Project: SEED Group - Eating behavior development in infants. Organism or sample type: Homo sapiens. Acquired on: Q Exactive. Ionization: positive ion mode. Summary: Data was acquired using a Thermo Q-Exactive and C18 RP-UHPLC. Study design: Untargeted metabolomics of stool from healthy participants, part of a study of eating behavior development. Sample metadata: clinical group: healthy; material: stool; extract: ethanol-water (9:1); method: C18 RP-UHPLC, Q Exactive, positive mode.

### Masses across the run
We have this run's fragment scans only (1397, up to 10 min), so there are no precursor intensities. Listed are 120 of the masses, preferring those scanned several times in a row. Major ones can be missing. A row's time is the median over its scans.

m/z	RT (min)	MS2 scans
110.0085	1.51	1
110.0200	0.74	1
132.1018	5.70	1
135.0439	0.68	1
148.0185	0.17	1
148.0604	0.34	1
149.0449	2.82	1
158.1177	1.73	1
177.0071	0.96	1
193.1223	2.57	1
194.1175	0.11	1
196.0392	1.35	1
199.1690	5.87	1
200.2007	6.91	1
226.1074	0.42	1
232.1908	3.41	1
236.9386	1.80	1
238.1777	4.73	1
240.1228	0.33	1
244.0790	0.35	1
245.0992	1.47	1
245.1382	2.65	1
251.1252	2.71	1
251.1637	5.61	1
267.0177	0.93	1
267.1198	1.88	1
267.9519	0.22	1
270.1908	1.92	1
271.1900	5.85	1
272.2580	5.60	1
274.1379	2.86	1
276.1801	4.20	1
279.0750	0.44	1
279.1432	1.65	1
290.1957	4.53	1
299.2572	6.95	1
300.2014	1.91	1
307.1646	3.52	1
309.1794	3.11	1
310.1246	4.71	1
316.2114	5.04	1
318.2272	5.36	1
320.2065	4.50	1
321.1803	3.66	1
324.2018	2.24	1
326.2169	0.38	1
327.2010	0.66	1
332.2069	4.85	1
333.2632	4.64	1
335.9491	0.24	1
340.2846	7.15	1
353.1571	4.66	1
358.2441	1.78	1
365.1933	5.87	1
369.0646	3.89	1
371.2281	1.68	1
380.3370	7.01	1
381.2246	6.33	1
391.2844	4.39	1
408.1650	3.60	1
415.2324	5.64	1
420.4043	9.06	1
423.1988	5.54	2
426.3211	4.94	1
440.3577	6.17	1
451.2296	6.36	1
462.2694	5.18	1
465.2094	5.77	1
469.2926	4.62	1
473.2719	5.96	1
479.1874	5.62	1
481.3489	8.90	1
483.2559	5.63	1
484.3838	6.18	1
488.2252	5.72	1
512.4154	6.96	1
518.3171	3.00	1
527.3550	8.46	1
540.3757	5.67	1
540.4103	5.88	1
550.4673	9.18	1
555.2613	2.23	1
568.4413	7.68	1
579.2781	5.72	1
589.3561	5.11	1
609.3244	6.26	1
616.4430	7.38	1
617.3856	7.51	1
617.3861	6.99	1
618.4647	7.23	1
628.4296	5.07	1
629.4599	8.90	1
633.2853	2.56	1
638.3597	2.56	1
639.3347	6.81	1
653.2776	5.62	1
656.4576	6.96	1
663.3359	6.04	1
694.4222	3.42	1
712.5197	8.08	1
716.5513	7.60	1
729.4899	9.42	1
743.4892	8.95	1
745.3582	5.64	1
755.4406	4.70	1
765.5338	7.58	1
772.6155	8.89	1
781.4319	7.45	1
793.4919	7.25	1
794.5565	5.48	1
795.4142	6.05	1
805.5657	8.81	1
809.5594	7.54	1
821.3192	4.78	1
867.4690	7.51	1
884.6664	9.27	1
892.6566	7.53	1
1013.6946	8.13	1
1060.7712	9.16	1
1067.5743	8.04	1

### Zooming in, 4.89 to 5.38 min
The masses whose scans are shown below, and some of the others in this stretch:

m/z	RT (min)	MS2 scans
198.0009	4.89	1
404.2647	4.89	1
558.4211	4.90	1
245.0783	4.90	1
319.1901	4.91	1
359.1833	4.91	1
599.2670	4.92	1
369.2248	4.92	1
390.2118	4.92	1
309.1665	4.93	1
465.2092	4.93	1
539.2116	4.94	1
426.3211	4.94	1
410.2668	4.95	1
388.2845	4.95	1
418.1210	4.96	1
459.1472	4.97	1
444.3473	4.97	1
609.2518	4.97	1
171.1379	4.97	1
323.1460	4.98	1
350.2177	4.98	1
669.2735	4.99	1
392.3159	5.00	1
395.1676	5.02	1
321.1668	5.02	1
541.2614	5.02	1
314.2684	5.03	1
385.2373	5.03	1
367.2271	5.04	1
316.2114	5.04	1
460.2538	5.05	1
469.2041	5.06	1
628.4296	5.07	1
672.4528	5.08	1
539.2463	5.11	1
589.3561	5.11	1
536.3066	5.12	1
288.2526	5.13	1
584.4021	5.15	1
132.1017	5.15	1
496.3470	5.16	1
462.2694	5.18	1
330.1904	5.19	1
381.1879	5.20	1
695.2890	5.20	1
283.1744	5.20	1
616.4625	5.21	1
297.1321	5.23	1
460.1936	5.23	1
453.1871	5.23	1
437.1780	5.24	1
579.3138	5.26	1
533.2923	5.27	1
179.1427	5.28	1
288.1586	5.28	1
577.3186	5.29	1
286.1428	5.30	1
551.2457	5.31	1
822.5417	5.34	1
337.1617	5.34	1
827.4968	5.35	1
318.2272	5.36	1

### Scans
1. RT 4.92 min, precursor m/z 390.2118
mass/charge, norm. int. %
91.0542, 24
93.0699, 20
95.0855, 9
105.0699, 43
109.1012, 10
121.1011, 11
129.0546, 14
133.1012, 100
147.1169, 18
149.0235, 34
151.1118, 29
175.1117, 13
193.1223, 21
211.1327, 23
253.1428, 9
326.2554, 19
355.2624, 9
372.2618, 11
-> Likely formula C18H28O8 ([M+NH4]+, ion C18H32NO8+). Confidence 0.96. Class: Carboxylic acids and derivatives.
Peak formulas, by exact mass:
- 253.1428 C14H21O4+
- 211.1327 C12H19O3+
- 193.1223 C12H17O2+
- 175.1117 C12H15O+
- 151.1118 C10H15O+
- 149.0235 C8H5O3+
- 147.1169 C11H15+
- 129.0546 C6H9O3+
- 121.1011 C9H13+
- 109.1012 C8H13+
- 105.0699 C8H9+
- 95.0855 C7H11+
- 93.0699 C7H9+
- 91.0542 C7H7+

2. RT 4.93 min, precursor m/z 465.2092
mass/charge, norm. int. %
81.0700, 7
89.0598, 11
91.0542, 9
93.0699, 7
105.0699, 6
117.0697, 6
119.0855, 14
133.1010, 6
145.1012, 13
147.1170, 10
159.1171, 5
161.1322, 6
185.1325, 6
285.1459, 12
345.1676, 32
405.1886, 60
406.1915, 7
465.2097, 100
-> Likely formula C22H34O9 ([M+Na]+, ion C22H34NaO9+). Confidence 0.97.
Peak formulas, by exact mass:
- 465.2097 C22H34NaO9+ precursor
- 405.1886 C20H30NaO7+ loss of C2H4O2
- 345.1676 C18H26NaO5+
- 285.1459 C16H22NaO3+
- 185.1325 C14H17+
- 161.1322 C12H17+
- 159.1171 C12H15+
- 147.1170 C11H15+
- 145.1012 C11H13+
- 119.0855 C9H11+
- 117.0697 C9H9+
- 105.0699 C8H9+
- 93.0699 C7H9+
- 91.0542 C7H7+
- 89.0598 C4H9O2+
- 81.0700 C6H9+

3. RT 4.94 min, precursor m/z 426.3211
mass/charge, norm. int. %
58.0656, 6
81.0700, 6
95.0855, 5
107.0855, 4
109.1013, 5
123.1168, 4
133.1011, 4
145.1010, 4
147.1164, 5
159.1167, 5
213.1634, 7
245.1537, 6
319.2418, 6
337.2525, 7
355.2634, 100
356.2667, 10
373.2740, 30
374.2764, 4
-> Ion formula C24H44NO5+; adduct and structure open. Confidence 1.00. Class: Steroids and steroid derivatives.
Peak formulas, by exact mass:
- 373.2740 C24H37O3+ loss of 2 H2O + NH3
- 355.2634 C24H35O2+
- 337.2525 C24H33O+
- 213.1634 C16H21+
- 159.1167 C12H15+
- 147.1164 C11H15+
- 145.1010 C11H13+
- 109.1013 C8H13+
- 95.0855 C7H11+
- 81.0700 C6H9+

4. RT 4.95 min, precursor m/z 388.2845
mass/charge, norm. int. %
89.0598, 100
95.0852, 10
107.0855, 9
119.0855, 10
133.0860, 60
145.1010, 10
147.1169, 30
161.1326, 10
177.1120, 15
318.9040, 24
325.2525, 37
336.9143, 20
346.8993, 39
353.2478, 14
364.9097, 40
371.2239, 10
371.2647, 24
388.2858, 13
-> Best ion formula, uncertain: C24H38NO3+. Confidence 0.63.
Peak formulas, by exact mass:
- 388.2858 C24H38NO3+ precursor
- 353.2478 C24H33O2+ loss of H2O + NH3
- 325.2525 C23H33O+ loss of CH5NO2
- 161.1326 C12H17+
- 147.1169 C11H15+
- 145.1010 C11H13+
- 119.0855 C9H11+
- 107.0855 C8H11+
- 95.0852 C7H11+

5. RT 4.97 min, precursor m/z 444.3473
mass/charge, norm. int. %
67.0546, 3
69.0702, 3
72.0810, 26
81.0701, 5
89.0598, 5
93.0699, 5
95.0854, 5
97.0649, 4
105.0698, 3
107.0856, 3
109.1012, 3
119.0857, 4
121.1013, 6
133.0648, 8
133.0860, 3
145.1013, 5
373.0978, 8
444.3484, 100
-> Ion formula C28H46NO3+; adduct and structure open. Confidence 0.97.
Peak formulas, by exact mass:
- 444.3484 C28H46NO3+ precursor
- 145.1013 C11H13+
- 133.0648 C9H9O+
- 121.1013 C9H13+
- 119.0857 C9H11+
- 109.1012 C8H13+
- 107.0856 C8H11+
- 105.0698 C8H9+
- 97.0649 C6H9O+
- 95.0854 C7H11+
- 93.0699 C7H9+
- 81.0701 C6H9+
- 72.0810 C4H10N+
- 69.0702 C5H9+
- 67.0546 C5H7+

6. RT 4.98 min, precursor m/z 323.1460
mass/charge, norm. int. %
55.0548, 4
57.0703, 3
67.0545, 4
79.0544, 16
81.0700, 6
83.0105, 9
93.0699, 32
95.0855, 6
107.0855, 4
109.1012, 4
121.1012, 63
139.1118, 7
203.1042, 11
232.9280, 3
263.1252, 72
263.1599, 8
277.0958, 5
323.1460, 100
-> Likely formula C15H24O6 ([M+Na]+, ion C15H24NaO6+). Confidence 0.91.
Peak formulas, by exact mass:
- 323.1460 C15H24NaO6+ precursor
- 263.1252 C13H20NaO4+ loss of C2H4O2
- 203.1042 C11H16NaO2+
- 139.1118 C9H15O+
- 121.1012 C9H13+
- 109.1012 C8H13+
- 107.0855 C8H11+
- 95.0855 C7H11+
- 93.0699 C7H9+
- 83.0105 C2H4NaO2+
- 81.0700 C6H9+
- 79.0544 C6H7+
- 67.0545 C5H7+
- 57.0703 C4H9+
- 55.0548 C4H7+

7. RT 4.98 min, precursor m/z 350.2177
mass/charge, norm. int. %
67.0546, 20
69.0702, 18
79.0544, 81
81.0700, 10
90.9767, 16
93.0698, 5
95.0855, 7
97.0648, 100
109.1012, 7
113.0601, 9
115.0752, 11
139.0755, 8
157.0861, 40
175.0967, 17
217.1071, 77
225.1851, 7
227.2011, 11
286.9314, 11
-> Likely formula C16H28O7 ([M+NH4]+, ion C16H32NO7+). Confidence 0.93.
Peak formulas, by exact mass:
- 227.2011 C14H27O2+
- 225.1851 C14H25O2+
- 217.1071 C10H17O5+
- 175.0967 C8H15O4+
- 157.0861 C8H13O3+
- 139.0755 C8H11O2+
- 115.0752 C6H11O2+
- 113.0601 C6H9O2+
- 109.1012 C8H13+
- 97.0648 C6H9O+
- 95.0855 C7H11+
- 93.0698 C7H9+
- 81.0700 C6H9+
- 79.0544 C6H7+
- 69.0702 C5H9+
- 67.0546 C5H7+

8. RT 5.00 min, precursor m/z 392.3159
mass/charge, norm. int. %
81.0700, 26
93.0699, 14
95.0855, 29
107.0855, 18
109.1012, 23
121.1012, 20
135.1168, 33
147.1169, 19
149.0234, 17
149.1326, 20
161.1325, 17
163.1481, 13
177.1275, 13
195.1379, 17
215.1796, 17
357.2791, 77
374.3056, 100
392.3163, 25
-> Ion formula C24H42NO3+; adduct and structure open. Confidence 1.00. Class: Steroids and steroid derivatives.
Peak formulas, by exact mass:
- 392.3163 C24H42NO3+ precursor
- 374.3056 C24H40NO2+ loss of H2O
- 357.2791 C24H37O2+ loss of H2O + NH3
- 215.1796 C16H23+
- 195.1379 C12H19O2+
- 177.1275 C12H17O+
- 163.1481 C12H19+
- 161.1325 C12H17+
- 149.1326 C11H17+
- 149.0234 C8H5O3+
- 147.1169 C11H15+
- 135.1168 C10H15+
- 121.1012 C9H13+
- 109.1012 C8H13+
- 107.0855 C8H11+
- 95.0855 C7H11+
- 93.0699 C7H9+
- 81.0700 C6H9+

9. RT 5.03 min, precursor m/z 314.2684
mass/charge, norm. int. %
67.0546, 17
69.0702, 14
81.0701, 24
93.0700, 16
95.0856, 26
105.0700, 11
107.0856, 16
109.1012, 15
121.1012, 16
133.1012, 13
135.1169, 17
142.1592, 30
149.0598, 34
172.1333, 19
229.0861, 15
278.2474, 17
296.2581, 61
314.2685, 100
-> Likely formula C18H35NO3 ([M+H]+, ion C18H36NO3+). Confidence 0.81.
Peak formulas, by exact mass:
- 314.2685 C18H36NO3+ precursor
- 296.2581 C18H34NO2+ loss of H2O
- 278.2474 C18H32NO+ loss of 2 H2O
- 172.1333 C9H18NO2+
- 142.1592 C9H20N+
- 135.1169 C10H15+
- 121.1012 C9H13+
- 109.1012 C8H13+
- 107.0856 C8H11+
- 105.0700 C8H9+
- 95.0856 C7H11+
- 93.0700 C7H9+
- 81.0701 C6H9+
- 69.0702 C5H9+
- 67.0546 C5H7+

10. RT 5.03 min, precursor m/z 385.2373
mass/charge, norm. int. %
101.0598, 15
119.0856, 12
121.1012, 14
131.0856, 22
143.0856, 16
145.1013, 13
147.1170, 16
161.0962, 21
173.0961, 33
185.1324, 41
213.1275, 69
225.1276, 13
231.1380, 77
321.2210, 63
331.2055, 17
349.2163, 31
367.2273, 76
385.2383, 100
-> Level 3: related to the [M+H]+ ion of Canrenoic acid, CC12CCC(=O)C=C1C=CC1C2CCC2(C)C1CCC2(O)CCC(=O)O, with +C2H2 (+26.0157 Da). So [M+H]+ of C24H32O4. The formula is firmer than the structure.
Peak formulas, by exact mass:
- 385.2383 C24H33O4+ precursor
- 367.2273 C24H31O3+ loss of H2O
- 349.2163 C24H29O2+ loss of 2 H2O
- 331.2055 C24H27O+ loss of 3 H2O
- 321.2210 C23H29O+ loss of CH2O2 + H2O
- 231.1380 C15H19O2+
- 225.1276 C16H17O+
- 213.1275 C15H17O+
- 185.1324 C14H17+
- 173.0961 C12H13O+
- 161.0962 C11H13O+
- 147.1170 C11H15+
- 145.1013 C11H13+
- 143.0856 C11H11+
- 131.0856 C10H11+
- 121.1012 C9H13+
- 119.0856 C9H11+

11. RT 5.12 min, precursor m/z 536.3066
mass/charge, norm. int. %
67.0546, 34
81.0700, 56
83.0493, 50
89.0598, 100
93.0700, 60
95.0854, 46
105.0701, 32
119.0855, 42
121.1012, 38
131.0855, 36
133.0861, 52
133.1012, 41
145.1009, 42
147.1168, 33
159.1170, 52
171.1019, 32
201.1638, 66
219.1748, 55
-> Likely formula C25H42O11 ([M+NH4]+, ion C25H46NO11+). Confidence 0.94.
Peak formulas, by exact mass:
- 219.1748 C15H23O+
- 201.1638 C15H21+
- 171.1019 C9H15O3+
- 159.1170 C12H15+
- 147.1168 C11H15+
- 145.1009 C11H13+
- 131.0855 C10H11+
- 121.1012 C9H13+
- 119.0855 C9H11+
- 105.0701 C8H9+
- 95.0854 C7H11+
- 93.0700 C7H9+
- 89.0598 C4H9O2+
- 83.0493 C5H7O+
- 81.0700 C6H9+
- 67.0546 C5H7+

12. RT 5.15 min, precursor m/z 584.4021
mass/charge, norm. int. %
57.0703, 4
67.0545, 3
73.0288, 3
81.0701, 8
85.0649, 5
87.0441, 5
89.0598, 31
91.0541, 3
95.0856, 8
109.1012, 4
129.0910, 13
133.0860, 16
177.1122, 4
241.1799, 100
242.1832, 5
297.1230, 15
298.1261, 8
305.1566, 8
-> Likely formula C28H54O11 ([M+NH4]+, ion C28H58NO11+). Confidence 0.94.
Peak formulas, by exact mass:
- 241.1799 C14H25O3+
- 177.1122 C8H17O4+
- 129.0910 C7H13O2+
- 109.1012 C8H13+
- 95.0856 C7H11+
- 89.0598 C4H9O2+
- 87.0441 C4H7O2+
- 85.0649 C5H9O+
- 81.0701 C6H9+

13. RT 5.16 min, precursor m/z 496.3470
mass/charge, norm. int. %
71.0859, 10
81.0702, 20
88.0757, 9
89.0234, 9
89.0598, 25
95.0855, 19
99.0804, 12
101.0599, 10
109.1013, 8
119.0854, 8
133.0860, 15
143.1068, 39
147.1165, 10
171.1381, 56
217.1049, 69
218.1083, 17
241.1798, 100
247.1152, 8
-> Likely formula C24H46O9 ([M+NH4]+, ion C24H50NO9+). This scan alone may not settle the call. Confidence 0.83.
Peak formulas, by exact mass:
- 241.1798 C14H25O3+
- 171.1381 C10H19O2+
- 147.1165 C11H15+
- 143.1068 C8H15O2+
- 119.0854 C9H11+
- 109.1013 C8H13+
- 101.0599 C5H9O2+
- 99.0804 C6H11O+
- 95.0855 C7H11+
- 89.0598 C4H9O2+
- 89.0234 C3H5O3+
- 81.0702 C6H9+
- 71.0859 C5H11+

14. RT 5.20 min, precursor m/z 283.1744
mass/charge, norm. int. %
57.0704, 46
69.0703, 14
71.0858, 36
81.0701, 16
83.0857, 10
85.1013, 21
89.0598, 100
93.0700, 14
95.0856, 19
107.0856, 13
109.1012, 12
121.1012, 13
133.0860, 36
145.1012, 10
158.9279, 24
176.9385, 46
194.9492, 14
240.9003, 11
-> [M+H]+ of C12H26O7; probably Hexaethylene glycol, OCCOCCOCCOCCOCCOCCO or a near isomer. Confidence 0.71.
Possible structures for C12H26O7 [M+H]+ (probability):
- Hexaethylene glycol, OCCOCCOCCOCCOCCOCCO 46%
- not listed 54%
Peak formulas, by exact mass:
- 145.1012 C11H13+
- 121.1012 C9H13+
- 109.1012 C8H13+
- 107.0856 C8H11+
- 95.0856 C7H11+
- 93.0700 C7H9+
- 89.0598 C4H9O2+
- 85.1013 C6H13+
- 83.0857 C6H11+
- 81.0701 C6H9+
- 71.0858 C5H11+
- 69.0703 C5H9+
- 57.0704 C4H9+

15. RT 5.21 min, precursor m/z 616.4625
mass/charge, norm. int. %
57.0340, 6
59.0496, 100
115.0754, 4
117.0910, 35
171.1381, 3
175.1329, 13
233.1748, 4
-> Likely PPG (10), CC(O)COC(C)COC(C)COC(C)COC(C)COC(C)COC(C)COC(C)COC(C)COC(C)CO (C30H62O11, [M+NH4]+). Confidence 0.81.
Possible structures for C30H62O11 [M+NH4]+ (probability):
- PPG (10), CC(O)COC(C)COC(C)COC(C)COC(C)COC(C)COC(C)COC(C)COC(C)COC(C)CO 81%
- CC(O)COC(C)COC(C)COC(C)COC(C)COCC(C)OCC(C)OCC(C)OCC(C)OCC(C)O 6%
- not listed 13%
Peak formulas, by exact mass:
- 233.1748 C12H25O4+
- 175.1329 C9H19O3+
- 117.0910 C6H13O2+
- 115.0754 C6H11O2+
- 59.0496 C3H7O+
- 57.0340 C3H5O+

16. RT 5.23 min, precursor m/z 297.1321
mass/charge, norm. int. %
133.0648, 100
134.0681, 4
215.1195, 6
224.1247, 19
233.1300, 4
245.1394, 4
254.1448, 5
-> Likely formula C15H20O6 ([M+H]+, ion C15H21O6+). This scan alone may not settle the call. Confidence 0.71.
Peak formulas, by exact mass:
- 133.0648 C9H9O+

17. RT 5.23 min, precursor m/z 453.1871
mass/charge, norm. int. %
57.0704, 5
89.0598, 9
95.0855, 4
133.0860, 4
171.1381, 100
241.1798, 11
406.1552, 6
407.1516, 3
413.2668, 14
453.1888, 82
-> Best ion formula, uncertain: C24H30NaO7+. Another ion of the same compound would help confirm this. Confidence 0.59.
Peak formulas, by exact mass:
- 453.1888 C24H30NaO7+ precursor
- 241.1798 C14H25O3+
- 171.1381 C10H19O2+
- 95.0855 C7H11+
- 57.0704 C4H9+

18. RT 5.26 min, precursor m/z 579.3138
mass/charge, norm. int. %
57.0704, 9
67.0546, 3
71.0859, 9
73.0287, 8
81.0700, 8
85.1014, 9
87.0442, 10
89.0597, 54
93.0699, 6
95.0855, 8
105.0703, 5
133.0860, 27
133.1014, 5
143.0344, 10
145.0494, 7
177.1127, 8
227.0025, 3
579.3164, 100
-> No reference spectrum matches. Tentative formulas, best first: C31H47O10+, score 0.21. Small ions: 105.0703 C8H9+, 95.0855 C7H11+, 93.0699 C7H9+, 89.0597 C4H9O2+, 87.0442 C4H7O2+, 85.1014 C6H13+, 81.0700 C6H9+, 73.0287 C3H5O2+, 71.0859 C5H11+, 67.0546 C5H7+, 57.0704 C4H9+.

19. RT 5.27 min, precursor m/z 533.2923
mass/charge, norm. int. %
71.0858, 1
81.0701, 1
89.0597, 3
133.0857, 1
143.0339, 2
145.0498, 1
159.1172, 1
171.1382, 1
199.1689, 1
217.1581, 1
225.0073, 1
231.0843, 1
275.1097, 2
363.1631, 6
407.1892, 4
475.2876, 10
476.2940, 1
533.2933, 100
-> Likely formula C24H46O11 ([M+Na]+, ion C24H46NaO11+). Confidence 0.79.
Possible structures for C24H46O11 [M+Na]+ (probability):
- CCCCCCCC(=O)OCCOCCOCCOCCOCCOCCOCCOCC(=O)O 44%
- CCCCC(CC)C(=O)OCCOCCOCCOCCOCCOCCOCCOCC(=O)O 11%
- not listed 45%
Peak formulas, by exact mass:
- 533.2933 C24H46NaO11+ precursor
- 275.1097 C10H20NaO7+
- 231.0843 C8H16NaO6+
- 217.1581 C15H21O+
- 199.1689 C12H23O2+
- 171.1382 C10H19O2+
- 159.1172 C12H15+
- 145.0498 C6H9O4+
- 143.0339 C6H7O4+
- 89.0597 C4H9O2+
- 81.0701 C6H9+
- 71.0858 C5H11+

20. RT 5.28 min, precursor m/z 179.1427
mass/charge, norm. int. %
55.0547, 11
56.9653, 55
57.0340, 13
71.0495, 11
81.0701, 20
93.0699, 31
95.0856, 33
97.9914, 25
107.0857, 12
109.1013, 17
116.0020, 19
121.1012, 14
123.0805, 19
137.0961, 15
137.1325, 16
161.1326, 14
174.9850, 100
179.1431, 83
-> Ion formula C12H19O+; adduct and structure open. Confidence 1.00.
Peak formulas, by exact mass:
- 179.1431 C12H19O+ precursor
- 161.1326 C12H17+ loss of H2O
- 137.1325 C10H17+ loss of C2H2O
- 137.0961 C9H13O+ loss of C3H6
- 123.0805 C8H11O+ loss of C4H8
- 121.1012 C9H13+ loss of C3H6O
- 109.1013 C8H13+ loss of C4H6O
- 107.0857 C8H11+ loss of C4H8O
- 95.0856 C7H11+ loss of C5H8O
- 93.0699 C7H9+ loss of C5H10O
- 81.0701 C6H9+ loss of C6H10O
- 71.0495 C4H7O+
- 57.0340 C3H5O+
- 55.0547 C4H7+

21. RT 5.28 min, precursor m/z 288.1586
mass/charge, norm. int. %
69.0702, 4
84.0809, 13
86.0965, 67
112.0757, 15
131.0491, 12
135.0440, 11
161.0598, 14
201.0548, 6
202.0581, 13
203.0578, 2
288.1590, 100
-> Likely formula C17H21NO3 ([M+H]+, ion C17H22NO3+). Confidence 0.96. Class: Benzodioxoles.
Possible structures for C17H21NO3 [M+H]+ (probability):
- 5-(1,3-benzodioxol-5-yl)-1-piperidin-1-ylpent-4-en-1-one, O=C(CCC=Cc1ccc2c(c1)OCO2)N1CCCCC1 (in silico) 16%
- not listed 84%
Peak formulas, by exact mass:
- 288.1590 C17H22NO3+ precursor
- 201.0548 C12H9O3+ loss of C5H13N
- 161.0598 C10H9O2+
- 135.0440 C8H7O2+
- 131.0491 C9H7O+
- 112.0757 C6H10NO+
- 86.0965 C5H12N+
- 84.0809 C5H10N+
- 69.0702 C5H9+

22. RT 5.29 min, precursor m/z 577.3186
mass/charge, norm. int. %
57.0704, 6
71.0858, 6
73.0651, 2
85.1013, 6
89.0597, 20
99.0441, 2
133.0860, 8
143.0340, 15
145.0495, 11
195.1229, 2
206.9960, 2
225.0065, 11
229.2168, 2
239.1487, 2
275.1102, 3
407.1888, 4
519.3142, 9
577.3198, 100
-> Likely formula C26H50O12 ([M+Na]+, ion C26H50NaO12+). Confidence 0.70.
Possible structures for C26H50O12 [M+Na]+ (probability):
- CCCCCCCC(=O)OCCOCCOCCOCCOCCOCCOCCOCCOCC(=O)O 33%
- CCCCC(CC)C(=O)OCCOCCOCCOCCOCCOCCOCCOCCOCC(=O)O 19%
- not listed 48%
Peak formulas, by exact mass:
- 577.3198 C26H50NaO12+ precursor
- 407.1888 C16H32NaO10+
- 275.1102 C10H20NaO7+
- 239.1487 C10H23O6+
- 229.2168 C14H29O2+
- 195.1229 C8H19O5+
- 145.0495 C6H9O4+
- 143.0340 C6H7O4+
- 99.0441 C5H7O2+
- 89.0597 C4H9O2+
- 85.1013 C6H13+
- 73.0651 C4H9O+
- 71.0858 C5H11+
- 57.0704 C4H9+

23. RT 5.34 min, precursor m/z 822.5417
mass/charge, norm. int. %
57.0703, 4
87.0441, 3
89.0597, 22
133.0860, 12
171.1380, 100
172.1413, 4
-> Likely CCCCCCCC(=O)OCCOCCOCCOCCOCCOCCOCCOCCOCCOCCOCCOCCOCCOCCOCCO (C38H76O17, [M+NH4]+). Confidence 0.73. Class: Fatty Acyls.
Possible structures for C38H76O17 [M+NH4]+ (probability):
- CCCCCCCC(=O)OCCOCCOCCOCCOCCOCCOCCOCCOCCOCCOCCOCCOCCOCCOCCO 73%
- CCCCC(CC)C(=O)OCCOCCOCCOCCOCCOCCOCCOCCOCCOCCOCCOCCOCCOCCOCCO 4%
- not listed 23%
Peak formulas, by exact mass:
- 171.1380 C10H19O2+
- 89.0597 C4H9O2+

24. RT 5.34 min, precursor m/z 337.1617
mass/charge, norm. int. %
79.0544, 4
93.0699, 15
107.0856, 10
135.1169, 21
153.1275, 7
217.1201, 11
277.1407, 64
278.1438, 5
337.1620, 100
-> Likely formula C16H26O6 ([M+Na]+, ion C16H26NaO6+). Confidence 0.74.
Possible structures for C16H26O6 [M+Na]+ (probability):
- CC(=O)OCC(C)C1CC(OC(C)=O)C(C)C1COC(C)=O 24%
- CC(=O)OCC1(C)CCCC(OC(C)=O)C1(C)COC(C)=O 11%
- CC(=O)OC1CC(C)(C(C)C)CC(OC(C)=O)C1OC(C)=O 8%
- CC(=O)OCC(OC(C)=O)C(C)(C)C(C=C(C)C)OC(C)=O 8%
- not listed 49%
Peak formulas, by exact mass:
- 337.1620 C16H26NaO6+ precursor
- 277.1407 C14H22NaO4+ loss of C2H4O2
- 217.1201 C12H18NaO2+
- 153.1275 C10H17O+
- 135.1169 C10H15+
- 107.0856 C8H11+
- 93.0699 C7H9+
- 79.0544 C6H7+

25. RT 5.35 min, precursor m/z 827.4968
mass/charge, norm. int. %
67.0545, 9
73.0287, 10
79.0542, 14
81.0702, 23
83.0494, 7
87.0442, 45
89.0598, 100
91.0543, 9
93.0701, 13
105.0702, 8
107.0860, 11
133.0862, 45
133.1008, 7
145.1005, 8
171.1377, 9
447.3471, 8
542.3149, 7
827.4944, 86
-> Comes out with scan 23, and the two masses fit one molecule, C38H76O17, as [M+NH4]+ there and [M+Na]+ here. Tentatively CCCCCCCC(=O)OCCOCCOCCOCCOCCOCCOCCOCCOCCOCCOCCOCCOCCOCCOCCO (C38H76O17, [M+Na]+). Confidence 0.69. Class: Fatty Acyls. Another ion of the same compound would help confirm this.
Peak formulas, by exact mass:
- 827.4944 C38H76NaO17+ precursor
- 171.1377 C10H19O2+
- 145.1005 C11H13+
- 107.0860 C8H11+
- 105.0702 C8H9+
- 93.0701 C7H9+
- 91.0543 C7H7+
- 89.0598 C4H9O2+
- 87.0442 C4H7O2+
- 83.0494 C5H7O+
- 81.0702 C6H9+
- 79.0542 C6H7+
- 73.0287 C3H5O2+
- 67.0545 C5H7+

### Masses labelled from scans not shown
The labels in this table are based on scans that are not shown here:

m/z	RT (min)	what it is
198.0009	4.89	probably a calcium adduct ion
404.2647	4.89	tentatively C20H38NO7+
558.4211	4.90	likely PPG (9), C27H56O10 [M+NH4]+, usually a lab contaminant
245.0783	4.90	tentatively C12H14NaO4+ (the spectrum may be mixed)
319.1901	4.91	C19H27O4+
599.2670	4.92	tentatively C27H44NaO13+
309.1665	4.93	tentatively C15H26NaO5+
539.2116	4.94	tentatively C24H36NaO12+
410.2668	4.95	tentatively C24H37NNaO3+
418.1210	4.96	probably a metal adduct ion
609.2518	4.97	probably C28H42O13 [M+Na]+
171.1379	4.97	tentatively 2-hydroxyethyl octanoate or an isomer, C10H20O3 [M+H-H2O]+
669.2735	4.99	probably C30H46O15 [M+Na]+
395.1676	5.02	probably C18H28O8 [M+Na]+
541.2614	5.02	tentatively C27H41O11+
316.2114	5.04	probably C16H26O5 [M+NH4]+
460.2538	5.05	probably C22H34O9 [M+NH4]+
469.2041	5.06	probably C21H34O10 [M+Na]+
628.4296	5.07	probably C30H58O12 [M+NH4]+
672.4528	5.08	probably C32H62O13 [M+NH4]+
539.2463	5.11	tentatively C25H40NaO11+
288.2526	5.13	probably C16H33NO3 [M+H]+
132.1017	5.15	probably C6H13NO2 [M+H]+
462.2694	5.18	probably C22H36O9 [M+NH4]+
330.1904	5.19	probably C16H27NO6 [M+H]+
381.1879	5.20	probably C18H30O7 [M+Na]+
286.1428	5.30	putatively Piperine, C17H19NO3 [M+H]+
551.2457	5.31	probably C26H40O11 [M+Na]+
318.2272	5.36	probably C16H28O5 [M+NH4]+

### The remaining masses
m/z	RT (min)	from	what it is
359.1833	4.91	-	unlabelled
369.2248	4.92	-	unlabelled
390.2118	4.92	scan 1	probably C18H28O8 [M+NH4]+
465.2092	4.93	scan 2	probably C22H34O9 [M+Na]+
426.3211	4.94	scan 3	C24H44NO5+
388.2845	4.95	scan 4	tentatively C24H38NO3+
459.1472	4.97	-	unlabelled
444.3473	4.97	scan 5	C28H46NO3+
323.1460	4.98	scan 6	probably C15H24O6 [M+Na]+
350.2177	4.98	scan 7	probably C16H28O7 [M+NH4]+
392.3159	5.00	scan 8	C24H42NO3+
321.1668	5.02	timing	probably [M+Na]+ of the molecule that gives 316.2114 (C16H26O5)
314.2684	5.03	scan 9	probably C18H35NO3 [M+H]+
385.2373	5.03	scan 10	probably C24H32O4 [M+H]+
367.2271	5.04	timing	probably [M+H-H2O]+ of the molecule that gives 385.2373 (C24H32O4)
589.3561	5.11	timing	probably [M+Na]+ of the molecule that gives 584.4021 (C28H54O11)
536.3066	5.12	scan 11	probably C25H42O11 [M+NH4]+
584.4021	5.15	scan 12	probably C28H54O11 [M+NH4]+
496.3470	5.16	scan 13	probably C24H46O9 [M+NH4]+
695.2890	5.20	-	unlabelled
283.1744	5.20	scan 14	likely Hexaethylene glycol or an isomer, C12H26O7 [M+H]+, usually a lab contaminant
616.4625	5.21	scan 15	likely PPG (10), C30H62O11 [M+NH4]+, usually a lab contaminant
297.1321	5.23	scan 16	probably C15H20O6 [M+H]+
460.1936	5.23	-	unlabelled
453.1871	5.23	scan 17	tentatively C24H30NaO7+
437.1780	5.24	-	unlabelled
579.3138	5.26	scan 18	unlabelled
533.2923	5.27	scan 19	probably C24H46O11 [M+Na]+
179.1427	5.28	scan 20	C12H19O+
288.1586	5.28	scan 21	probably C17H21NO3 [M+H]+
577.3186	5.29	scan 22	probably C26H50O12 [M+Na]+
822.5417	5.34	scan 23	likely CCCCCCCC(=O)OCCOCCOCCOCCOCCOCCOCCOCCOCCOCCOCCOCCOCCOCCOCCO, C38H76O17 [M+NH4]+, usually a lab contaminant
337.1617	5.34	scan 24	probably C16H26O6 [M+Na]+
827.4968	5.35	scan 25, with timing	probably [M+Na]+ of the molecule that gives 822.5417 (C38H76O17), usually a lab contaminant

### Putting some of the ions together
- At 5.03 min, 2 masses probably come from one molecule, C24H32O4: 385.2373 [M+H]+ and 367.2271 [M+H-H2O]+.
- At 5.04 min, 2 masses probably come from one molecule, C16H26O5: 316.2114 [M+NH4]+ and 321.1668 [M+Na]+.
- At 5.15 min, 2 masses probably come from one molecule, C28H54O11: 584.4021 [M+NH4]+ and 589.3561 [M+Na]+.
- At 5.34 min, 2 masses probably come from one molecule, likely CCCCCCCC(=O)OCCOCCOCCOCCOCCOCCOCCOCCOCCOCCOCCOCCOCCOCCOCCO (C38H76O17), usually a lab contaminant: 822.5417 [M+NH4]+ and 827.4968 [M+Na]+.